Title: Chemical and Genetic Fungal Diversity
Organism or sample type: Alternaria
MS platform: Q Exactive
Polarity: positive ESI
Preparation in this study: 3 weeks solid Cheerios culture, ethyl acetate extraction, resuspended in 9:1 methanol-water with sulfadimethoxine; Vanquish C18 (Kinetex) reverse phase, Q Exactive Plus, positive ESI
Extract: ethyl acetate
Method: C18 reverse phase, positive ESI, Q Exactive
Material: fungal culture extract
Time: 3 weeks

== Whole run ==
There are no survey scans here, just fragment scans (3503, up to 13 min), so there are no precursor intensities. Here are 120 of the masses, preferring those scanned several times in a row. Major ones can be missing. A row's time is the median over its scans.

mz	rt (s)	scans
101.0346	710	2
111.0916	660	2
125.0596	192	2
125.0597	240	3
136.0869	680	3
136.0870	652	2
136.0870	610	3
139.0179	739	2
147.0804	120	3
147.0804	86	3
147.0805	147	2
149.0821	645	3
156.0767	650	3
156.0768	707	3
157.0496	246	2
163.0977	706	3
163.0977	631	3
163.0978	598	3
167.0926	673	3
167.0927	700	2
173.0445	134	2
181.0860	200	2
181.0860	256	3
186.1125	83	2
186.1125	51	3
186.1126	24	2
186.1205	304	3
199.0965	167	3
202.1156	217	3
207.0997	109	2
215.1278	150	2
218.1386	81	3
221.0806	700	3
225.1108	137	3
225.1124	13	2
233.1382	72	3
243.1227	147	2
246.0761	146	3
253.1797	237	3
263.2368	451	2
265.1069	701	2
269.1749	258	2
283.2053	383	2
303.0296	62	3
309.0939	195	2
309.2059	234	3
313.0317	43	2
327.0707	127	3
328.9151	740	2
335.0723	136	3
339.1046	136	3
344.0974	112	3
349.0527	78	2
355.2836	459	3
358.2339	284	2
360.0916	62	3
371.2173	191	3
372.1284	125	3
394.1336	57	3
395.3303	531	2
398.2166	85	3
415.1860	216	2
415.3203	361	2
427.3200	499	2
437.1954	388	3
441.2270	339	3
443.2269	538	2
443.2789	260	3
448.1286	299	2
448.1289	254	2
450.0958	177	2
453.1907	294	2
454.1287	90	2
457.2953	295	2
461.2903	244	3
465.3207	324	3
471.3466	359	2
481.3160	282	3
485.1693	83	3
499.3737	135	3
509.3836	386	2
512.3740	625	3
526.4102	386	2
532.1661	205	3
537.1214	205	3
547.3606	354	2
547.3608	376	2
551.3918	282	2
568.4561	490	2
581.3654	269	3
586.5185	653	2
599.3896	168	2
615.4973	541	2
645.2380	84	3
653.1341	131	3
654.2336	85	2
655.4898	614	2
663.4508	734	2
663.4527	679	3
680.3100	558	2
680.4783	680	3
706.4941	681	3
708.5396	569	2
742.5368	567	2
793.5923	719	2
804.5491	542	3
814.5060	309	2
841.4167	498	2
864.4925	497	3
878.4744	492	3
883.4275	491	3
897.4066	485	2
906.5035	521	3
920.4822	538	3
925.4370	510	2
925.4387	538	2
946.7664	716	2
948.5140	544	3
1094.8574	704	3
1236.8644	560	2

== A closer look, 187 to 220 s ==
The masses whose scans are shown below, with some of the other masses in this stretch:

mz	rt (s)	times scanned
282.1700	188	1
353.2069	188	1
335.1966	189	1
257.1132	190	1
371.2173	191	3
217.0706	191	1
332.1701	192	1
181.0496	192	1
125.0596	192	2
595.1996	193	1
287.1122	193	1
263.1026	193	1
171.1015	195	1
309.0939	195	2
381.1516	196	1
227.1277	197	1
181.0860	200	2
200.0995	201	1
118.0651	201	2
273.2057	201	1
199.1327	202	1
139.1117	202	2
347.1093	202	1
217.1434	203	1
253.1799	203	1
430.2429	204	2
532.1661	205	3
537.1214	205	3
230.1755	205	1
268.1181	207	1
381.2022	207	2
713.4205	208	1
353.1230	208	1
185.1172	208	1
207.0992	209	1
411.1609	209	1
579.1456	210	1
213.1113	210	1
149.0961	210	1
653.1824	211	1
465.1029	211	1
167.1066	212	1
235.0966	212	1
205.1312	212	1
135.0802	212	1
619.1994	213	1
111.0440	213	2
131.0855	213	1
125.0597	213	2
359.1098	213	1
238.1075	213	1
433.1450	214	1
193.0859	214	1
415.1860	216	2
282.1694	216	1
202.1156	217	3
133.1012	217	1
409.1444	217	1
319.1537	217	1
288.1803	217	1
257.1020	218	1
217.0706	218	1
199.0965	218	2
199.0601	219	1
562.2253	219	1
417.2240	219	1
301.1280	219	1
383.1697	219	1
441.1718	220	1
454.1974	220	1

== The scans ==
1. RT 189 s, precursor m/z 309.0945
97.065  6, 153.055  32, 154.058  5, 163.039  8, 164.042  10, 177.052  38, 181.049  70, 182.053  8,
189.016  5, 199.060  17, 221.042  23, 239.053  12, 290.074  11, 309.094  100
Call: Fragments: 221.042 C9H10NaO5+, 181.049 C9H9O4+, 177.052 C8H10NaO3+, 153.055 C8H9O3+. Tentative composition C13H18NaO7+. Estimated probability 0.84.

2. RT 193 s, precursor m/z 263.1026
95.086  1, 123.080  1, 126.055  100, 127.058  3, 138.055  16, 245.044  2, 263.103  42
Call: Fragments: 138.055 C7H8NO2+, 126.055 C6H8NO2+. Tentatively Cc1cc(O)c(Cc2c(O)cc(C)[nH]c2=O)c(=O)[nH]1 or a related isomer (C13H14N2O4, [M+H]+). Estimated probability 0.51.
Possible structures for C13H14N2O4 [M+H]+ (probability):
  Cc1cc(O)c(Cc2c(O)cc(C)[nH]c2=O)c(=O)[nH]1, p=40%
  Dietziamide A, CC=C1NC(=O)C(CC2=C(O)C(=CC)NC2=O)=C1O, p=7%
  Nc1cc(O)c(Cc2cc(O)c(N)cc2O)cc1O, p=4%
  other, p=49%

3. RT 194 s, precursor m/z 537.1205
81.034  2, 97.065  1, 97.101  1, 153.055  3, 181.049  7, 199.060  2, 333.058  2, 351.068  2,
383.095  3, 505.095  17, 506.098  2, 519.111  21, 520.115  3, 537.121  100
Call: Peaks explained: 519.111 C22H24NaO13+, 505.095 C21H22NaO13+, 181.049 C9H9O4+. Likely formula C22H26O14 ([M+Na]+, ion C22H26NaO14+). Estimated probability 0.90.

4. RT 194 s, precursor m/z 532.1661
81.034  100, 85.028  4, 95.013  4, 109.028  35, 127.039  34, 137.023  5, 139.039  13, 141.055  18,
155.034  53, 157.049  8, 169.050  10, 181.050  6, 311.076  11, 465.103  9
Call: Elutes with scan 3, and together they fit one molecule, C22H26O14, as [M+Na]+ there and [M+NH4]+ here. That would make the ion C22H30NO14+.

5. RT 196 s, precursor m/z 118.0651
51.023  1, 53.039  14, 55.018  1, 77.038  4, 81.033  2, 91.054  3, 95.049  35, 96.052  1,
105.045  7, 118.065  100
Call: Peaks explained: 91.054 C7H7+, 77.038 C6H5+, 53.039 C4H5+. Tentative composition C8H8N+.

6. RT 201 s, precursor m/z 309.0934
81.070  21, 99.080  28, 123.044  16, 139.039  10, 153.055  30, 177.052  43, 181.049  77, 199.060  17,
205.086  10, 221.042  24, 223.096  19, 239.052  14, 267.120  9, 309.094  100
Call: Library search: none. Ranked ion formulas (unconfirmed): C13H18NaO7+ 0.24. Neutral losses: C5H8O4 to 177.052. Low-mass fragments fit 153.055 C8H9O3+, 139.039 C7H7O3+, 123.044 C7H7O2+, 99.080 C6H11O+, 81.070 C6H9+.

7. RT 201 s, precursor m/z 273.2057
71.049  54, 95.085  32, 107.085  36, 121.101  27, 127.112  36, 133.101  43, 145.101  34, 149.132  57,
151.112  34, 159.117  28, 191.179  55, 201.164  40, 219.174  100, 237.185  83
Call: Assigned product ions: 237.185 C15H25O2+, 219.174 C15H23O+, 149.132 C11H17+. Likely formula C15H28O4 ([M+H]+, ion C15H29O4+). Estimated probability 0.96.

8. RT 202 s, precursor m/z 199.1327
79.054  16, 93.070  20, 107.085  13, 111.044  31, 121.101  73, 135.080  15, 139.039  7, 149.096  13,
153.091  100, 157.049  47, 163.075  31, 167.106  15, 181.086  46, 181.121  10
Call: Peaks explained: 153.091 C9H13O2+, 111.044 C6H7O2+, 93.070 C7H9+. Likely formula C11H18O3 ([M+H]+, ion C11H19O3+). Estimated probability 0.93.

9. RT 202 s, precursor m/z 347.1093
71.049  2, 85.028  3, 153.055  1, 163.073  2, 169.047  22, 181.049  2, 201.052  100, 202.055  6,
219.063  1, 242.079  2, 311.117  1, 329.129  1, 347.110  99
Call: Peaks explained: 201.052 C10H10NaO3+, 169.047 C6H10NaO4+. Likely formula C16H20O7 ([M+Na]+, ion C16H20NaO7+). Estimated probability 0.96.

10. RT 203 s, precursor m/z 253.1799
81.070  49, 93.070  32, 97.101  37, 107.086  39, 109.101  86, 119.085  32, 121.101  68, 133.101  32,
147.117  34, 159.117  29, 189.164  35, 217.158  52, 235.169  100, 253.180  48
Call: Assigned product ions: 235.169 C15H23O2+, 217.158 C15H21O+, 109.101 C8H13+. The ion is C15H25O3+. Estimated probability 1.00.

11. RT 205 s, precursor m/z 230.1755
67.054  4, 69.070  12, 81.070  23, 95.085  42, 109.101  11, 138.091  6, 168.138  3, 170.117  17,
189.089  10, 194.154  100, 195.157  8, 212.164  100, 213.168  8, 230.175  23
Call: Assigned ions: 212.164 C12H22NO2+, 194.154 C12H20NO+, 170.117 C9H16NO2+, 95.085 C7H11+, 81.070 C6H9+, 69.070 C5H9+. Likely formula C12H23NO3 ([M+H]+, ion C12H24NO3+). Estimated probability 0.91.

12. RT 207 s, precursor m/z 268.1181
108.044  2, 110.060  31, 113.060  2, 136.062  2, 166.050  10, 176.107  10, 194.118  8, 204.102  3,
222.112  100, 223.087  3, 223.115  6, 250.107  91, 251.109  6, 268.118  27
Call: Assigned product ions: 250.107 C13H16NO4+, 222.112 C12H16NO3+, 194.118 C11H16NO2+, 176.107 C11H14NO+, 166.050 C8H8NO3+, 110.060 C6H8NO+. Likely formula C13H17NO5 ([M+H]+, ion C13H18NO5+). Estimated probability 0.97.

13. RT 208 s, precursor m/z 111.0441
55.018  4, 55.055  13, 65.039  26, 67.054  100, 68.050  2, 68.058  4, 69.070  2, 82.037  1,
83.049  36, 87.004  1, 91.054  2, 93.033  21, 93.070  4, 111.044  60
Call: Assigned product ions: 83.049 C5H7O+, 67.054 C5H7+. The ion is C6H7O2+. Estimated probability 1.00.

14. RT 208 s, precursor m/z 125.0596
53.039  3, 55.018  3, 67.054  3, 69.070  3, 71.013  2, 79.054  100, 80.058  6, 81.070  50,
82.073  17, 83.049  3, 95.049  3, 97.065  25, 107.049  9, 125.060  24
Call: The ion is C7H9O2+. Estimated probability 0.99.

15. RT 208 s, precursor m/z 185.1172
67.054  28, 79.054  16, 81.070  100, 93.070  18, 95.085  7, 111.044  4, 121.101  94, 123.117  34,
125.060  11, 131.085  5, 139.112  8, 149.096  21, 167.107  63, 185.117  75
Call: Fragment formulas: 167.107 C10H15O2+, 149.096 C10H13O+, 123.117 C9H15+, 93.070 C7H9+, 81.070 C6H9+, 67.054 C5H7+. Likely formula C10H16O3 ([M+H]+, ion C10H17O3+). Estimated probability 0.94.

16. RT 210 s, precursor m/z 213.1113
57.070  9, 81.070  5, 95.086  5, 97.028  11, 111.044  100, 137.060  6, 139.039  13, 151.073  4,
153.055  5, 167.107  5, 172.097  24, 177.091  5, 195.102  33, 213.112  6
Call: Peaks explained: 195.102 C11H15O3+, 139.039 C7H7O3+, 111.044 C6H7O2+, 97.028 C5H5O2+. Likely formula C11H16O4 ([M+H]+, ion C11H17O4+). Estimated probability 0.95.

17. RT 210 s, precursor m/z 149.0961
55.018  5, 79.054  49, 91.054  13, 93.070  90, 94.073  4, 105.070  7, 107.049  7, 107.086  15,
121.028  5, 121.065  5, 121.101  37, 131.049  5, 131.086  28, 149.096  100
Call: Fragment formulas: 131.086 C10H11+, 107.086 C8H11+, 93.070 C7H9+, 79.054 C6H7+. The ion is C10H13O+. Estimated probability 1.00.

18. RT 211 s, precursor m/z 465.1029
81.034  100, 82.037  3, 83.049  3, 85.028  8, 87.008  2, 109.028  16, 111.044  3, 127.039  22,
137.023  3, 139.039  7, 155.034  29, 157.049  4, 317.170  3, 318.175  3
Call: Assigned ions: 155.034 C7H7O4+, 81.034 C5H5O+. Tentative composition C21H21O12+. Estimated probability 0.56.

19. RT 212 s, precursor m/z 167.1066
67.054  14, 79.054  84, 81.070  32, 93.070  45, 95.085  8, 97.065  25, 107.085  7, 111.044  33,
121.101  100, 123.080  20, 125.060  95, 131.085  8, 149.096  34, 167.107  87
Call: Fragments: 125.060 C7H9O2+, 79.054 C6H7+. The ion is C10H15O2+. Estimated probability 1.00.

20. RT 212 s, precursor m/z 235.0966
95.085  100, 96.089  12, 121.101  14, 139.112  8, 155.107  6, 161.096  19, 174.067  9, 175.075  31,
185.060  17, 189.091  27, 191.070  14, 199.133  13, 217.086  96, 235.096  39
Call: Fragment formulas: 217.086 C13H13O3+, 95.085 C7H11+. Likely formula C13H14O4 ([M+H]+, ion C13H15O4+). Estimated probability 0.80.

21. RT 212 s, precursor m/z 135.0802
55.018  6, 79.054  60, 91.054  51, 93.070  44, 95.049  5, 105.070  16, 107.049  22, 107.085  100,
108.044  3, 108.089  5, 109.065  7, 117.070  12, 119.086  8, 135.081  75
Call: Fragment formulas: 107.085 C8H11+, 107.049 C7H7O+, 105.070 C8H9+, 93.070 C7H9+, 91.054 C7H7+, 79.054 C6H7+. The ion is C9H11O+. Estimated probability 1.00.

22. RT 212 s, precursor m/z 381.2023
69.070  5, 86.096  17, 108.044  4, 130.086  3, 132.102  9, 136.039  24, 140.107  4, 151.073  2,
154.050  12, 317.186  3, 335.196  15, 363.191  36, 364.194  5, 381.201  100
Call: Assigned product ions: 363.191 C19H27N2O5+, 335.196 C18H27N2O4+, 154.050 C7H8NO3+, 136.039 C7H6NO2+, 132.102 C6H14NO2+, 86.096 C5H12N+. Level 4: C19H28N2O6 | [M+H]+.

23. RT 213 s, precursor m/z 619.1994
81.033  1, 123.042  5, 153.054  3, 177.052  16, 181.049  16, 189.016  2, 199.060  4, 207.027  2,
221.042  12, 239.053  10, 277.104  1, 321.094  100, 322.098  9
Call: Fragment formulas: 321.094 C14H18NaO7+, 181.049 C9H9O4+. Tentative composition C28H36NaO14+. Estimated probability 0.85.

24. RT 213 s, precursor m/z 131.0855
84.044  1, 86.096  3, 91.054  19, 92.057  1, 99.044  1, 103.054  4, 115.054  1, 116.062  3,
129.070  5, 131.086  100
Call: Fragment formulas: 103.054 C8H7+, 91.054 C7H7+. Formula only (level 4): ion C10H11+; adduct uncertain.

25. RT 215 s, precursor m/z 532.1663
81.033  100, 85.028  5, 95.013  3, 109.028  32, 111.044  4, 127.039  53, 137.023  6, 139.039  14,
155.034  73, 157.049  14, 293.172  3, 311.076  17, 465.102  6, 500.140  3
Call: This mass peaks at the same time as that of scan 3, and the two masses fit one molecule, C22H26O14, as [M+Na]+ there and [M+NH4]+ here. So this ion is probably C22H30NO14+.

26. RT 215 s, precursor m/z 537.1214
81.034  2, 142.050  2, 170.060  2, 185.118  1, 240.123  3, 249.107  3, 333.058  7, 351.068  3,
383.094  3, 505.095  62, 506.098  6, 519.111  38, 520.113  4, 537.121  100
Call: Assigned product ions: 519.111 C22H24NaO13+, 505.095 C21H22NaO13+, 333.058 C14H14NaO8+. Likely formula C22H26O14 ([M+Na]+, ion C22H26NaO14+). Estimated probability 0.95.

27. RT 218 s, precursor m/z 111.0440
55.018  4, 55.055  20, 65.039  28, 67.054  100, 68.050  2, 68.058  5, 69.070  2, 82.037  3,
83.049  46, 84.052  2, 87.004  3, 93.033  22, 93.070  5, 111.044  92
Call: Fragments: 83.049 C5H7O+, 67.054 C5H7+. The ion is C6H7O2+. Estimated probability 1.00.

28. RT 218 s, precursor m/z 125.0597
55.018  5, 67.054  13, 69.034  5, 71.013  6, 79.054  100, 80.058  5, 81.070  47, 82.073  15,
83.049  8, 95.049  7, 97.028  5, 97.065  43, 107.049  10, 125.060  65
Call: Assigned ions: 97.065 C6H9O+, 81.070 C6H9+, 79.054 C6H7+. The ion is C7H9O2+. Estimated probability 0.99.

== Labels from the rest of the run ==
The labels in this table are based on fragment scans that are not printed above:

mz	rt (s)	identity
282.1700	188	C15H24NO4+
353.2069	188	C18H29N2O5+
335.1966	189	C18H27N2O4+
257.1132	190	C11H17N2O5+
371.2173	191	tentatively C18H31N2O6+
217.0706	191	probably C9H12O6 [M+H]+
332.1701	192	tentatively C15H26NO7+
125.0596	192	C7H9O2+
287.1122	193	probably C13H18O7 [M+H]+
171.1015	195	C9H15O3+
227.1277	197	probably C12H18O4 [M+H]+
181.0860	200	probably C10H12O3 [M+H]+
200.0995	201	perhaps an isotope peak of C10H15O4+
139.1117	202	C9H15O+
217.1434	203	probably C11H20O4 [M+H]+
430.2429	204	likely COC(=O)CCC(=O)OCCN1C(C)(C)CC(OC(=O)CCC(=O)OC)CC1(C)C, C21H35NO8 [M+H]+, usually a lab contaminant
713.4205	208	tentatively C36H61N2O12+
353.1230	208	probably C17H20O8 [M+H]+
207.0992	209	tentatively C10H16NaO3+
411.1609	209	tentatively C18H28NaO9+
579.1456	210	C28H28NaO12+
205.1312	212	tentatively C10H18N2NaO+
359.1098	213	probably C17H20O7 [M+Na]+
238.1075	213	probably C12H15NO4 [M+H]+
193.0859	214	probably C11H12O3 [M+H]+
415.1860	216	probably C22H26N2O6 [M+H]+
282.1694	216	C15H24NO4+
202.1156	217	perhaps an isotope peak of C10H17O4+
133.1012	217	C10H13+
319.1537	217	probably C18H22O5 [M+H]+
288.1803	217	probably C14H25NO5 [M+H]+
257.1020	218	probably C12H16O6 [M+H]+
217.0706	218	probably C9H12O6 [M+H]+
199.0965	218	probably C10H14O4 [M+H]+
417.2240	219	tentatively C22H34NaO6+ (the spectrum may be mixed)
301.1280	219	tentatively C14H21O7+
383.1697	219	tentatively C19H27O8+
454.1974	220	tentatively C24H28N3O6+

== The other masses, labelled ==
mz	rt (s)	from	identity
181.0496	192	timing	probably [M+H-2H2O]+ of the molecule that gives 217.0706 (C9H12O6)
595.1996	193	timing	probably [2M+Na]+ of the molecule that gives 287.1122 (C13H18O7)
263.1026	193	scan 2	tentatively Cc1cc(O)c(Cc2c(O)cc(C)[nH]c2=O)c(=O)[nH]1 or an isomer, C13H14N2O4 [M+H]+
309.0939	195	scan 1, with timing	probably [M+Na]+ of the molecule that gives 287.1122 (C13H18O7)
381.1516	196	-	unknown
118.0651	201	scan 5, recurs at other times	tentatively C8H8N+ (perhaps background, or a peak's tail)
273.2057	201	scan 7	probably C15H28O4 [M+H]+
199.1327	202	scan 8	probably C11H18O3 [M+H]+
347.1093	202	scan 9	probably C16H20O7 [M+Na]+
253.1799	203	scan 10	C15H25O3+
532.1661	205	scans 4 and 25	probably C22H26O14 [M+NH4]+
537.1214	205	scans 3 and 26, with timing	probably [M+Na]+ of the molecule that gives 532.1661 (C22H26O14)
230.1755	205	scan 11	probably C12H23NO3 [M+H]+
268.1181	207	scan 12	probably C13H17NO5 [M+H]+
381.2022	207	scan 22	probably C19H28N2O6 [M+H]+
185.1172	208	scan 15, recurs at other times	probably C10H16O3 [M+H]+ (perhaps background, or a peak's tail)
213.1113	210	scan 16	probably C11H16O4 [M+H]+
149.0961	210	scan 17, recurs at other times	C10H13O+ (perhaps background, or a peak's tail)
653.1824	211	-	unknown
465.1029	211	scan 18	tentatively C21H21O12+
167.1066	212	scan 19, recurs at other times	C10H15O2+ (perhaps background, or a peak's tail)
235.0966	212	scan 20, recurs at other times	probably C13H14O4 [M+H]+ (perhaps background, or a peak's tail)
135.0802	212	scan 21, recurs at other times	C9H11O+ (perhaps background, or a peak's tail)
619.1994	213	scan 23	tentatively C28H36NaO14+
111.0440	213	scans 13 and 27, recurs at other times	C6H7O2+ (perhaps background, or a peak's tail)
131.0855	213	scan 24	C10H11+
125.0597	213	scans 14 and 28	C7H9O2+
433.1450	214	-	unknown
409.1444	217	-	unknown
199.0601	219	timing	probably [M+H-H2O]+ of the molecule that gives 217.0706 (C9H12O6)
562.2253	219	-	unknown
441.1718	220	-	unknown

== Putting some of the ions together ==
- At 191 s, 2 masses probably come from one molecule, C9H12O6: 217.0706 [M+H]+ and 181.0496 [M+H-2H2O]+.
- At 193 s, 3 masses probably come from one molecule, C13H18O7: 287.1122 [M+H]+, 309.0939 [M+Na]+ and 595.1996 [2M+Na]+.
- At 205 s, 2 masses probably come from one molecule, C22H26O14: 532.1661 [M+NH4]+ and 537.1214 [M+Na]+.
- At 218 s, 2 masses probably come from one molecule, C9H12O6: 217.0706 [M+H]+ and 199.0601 [M+H-H2O]+.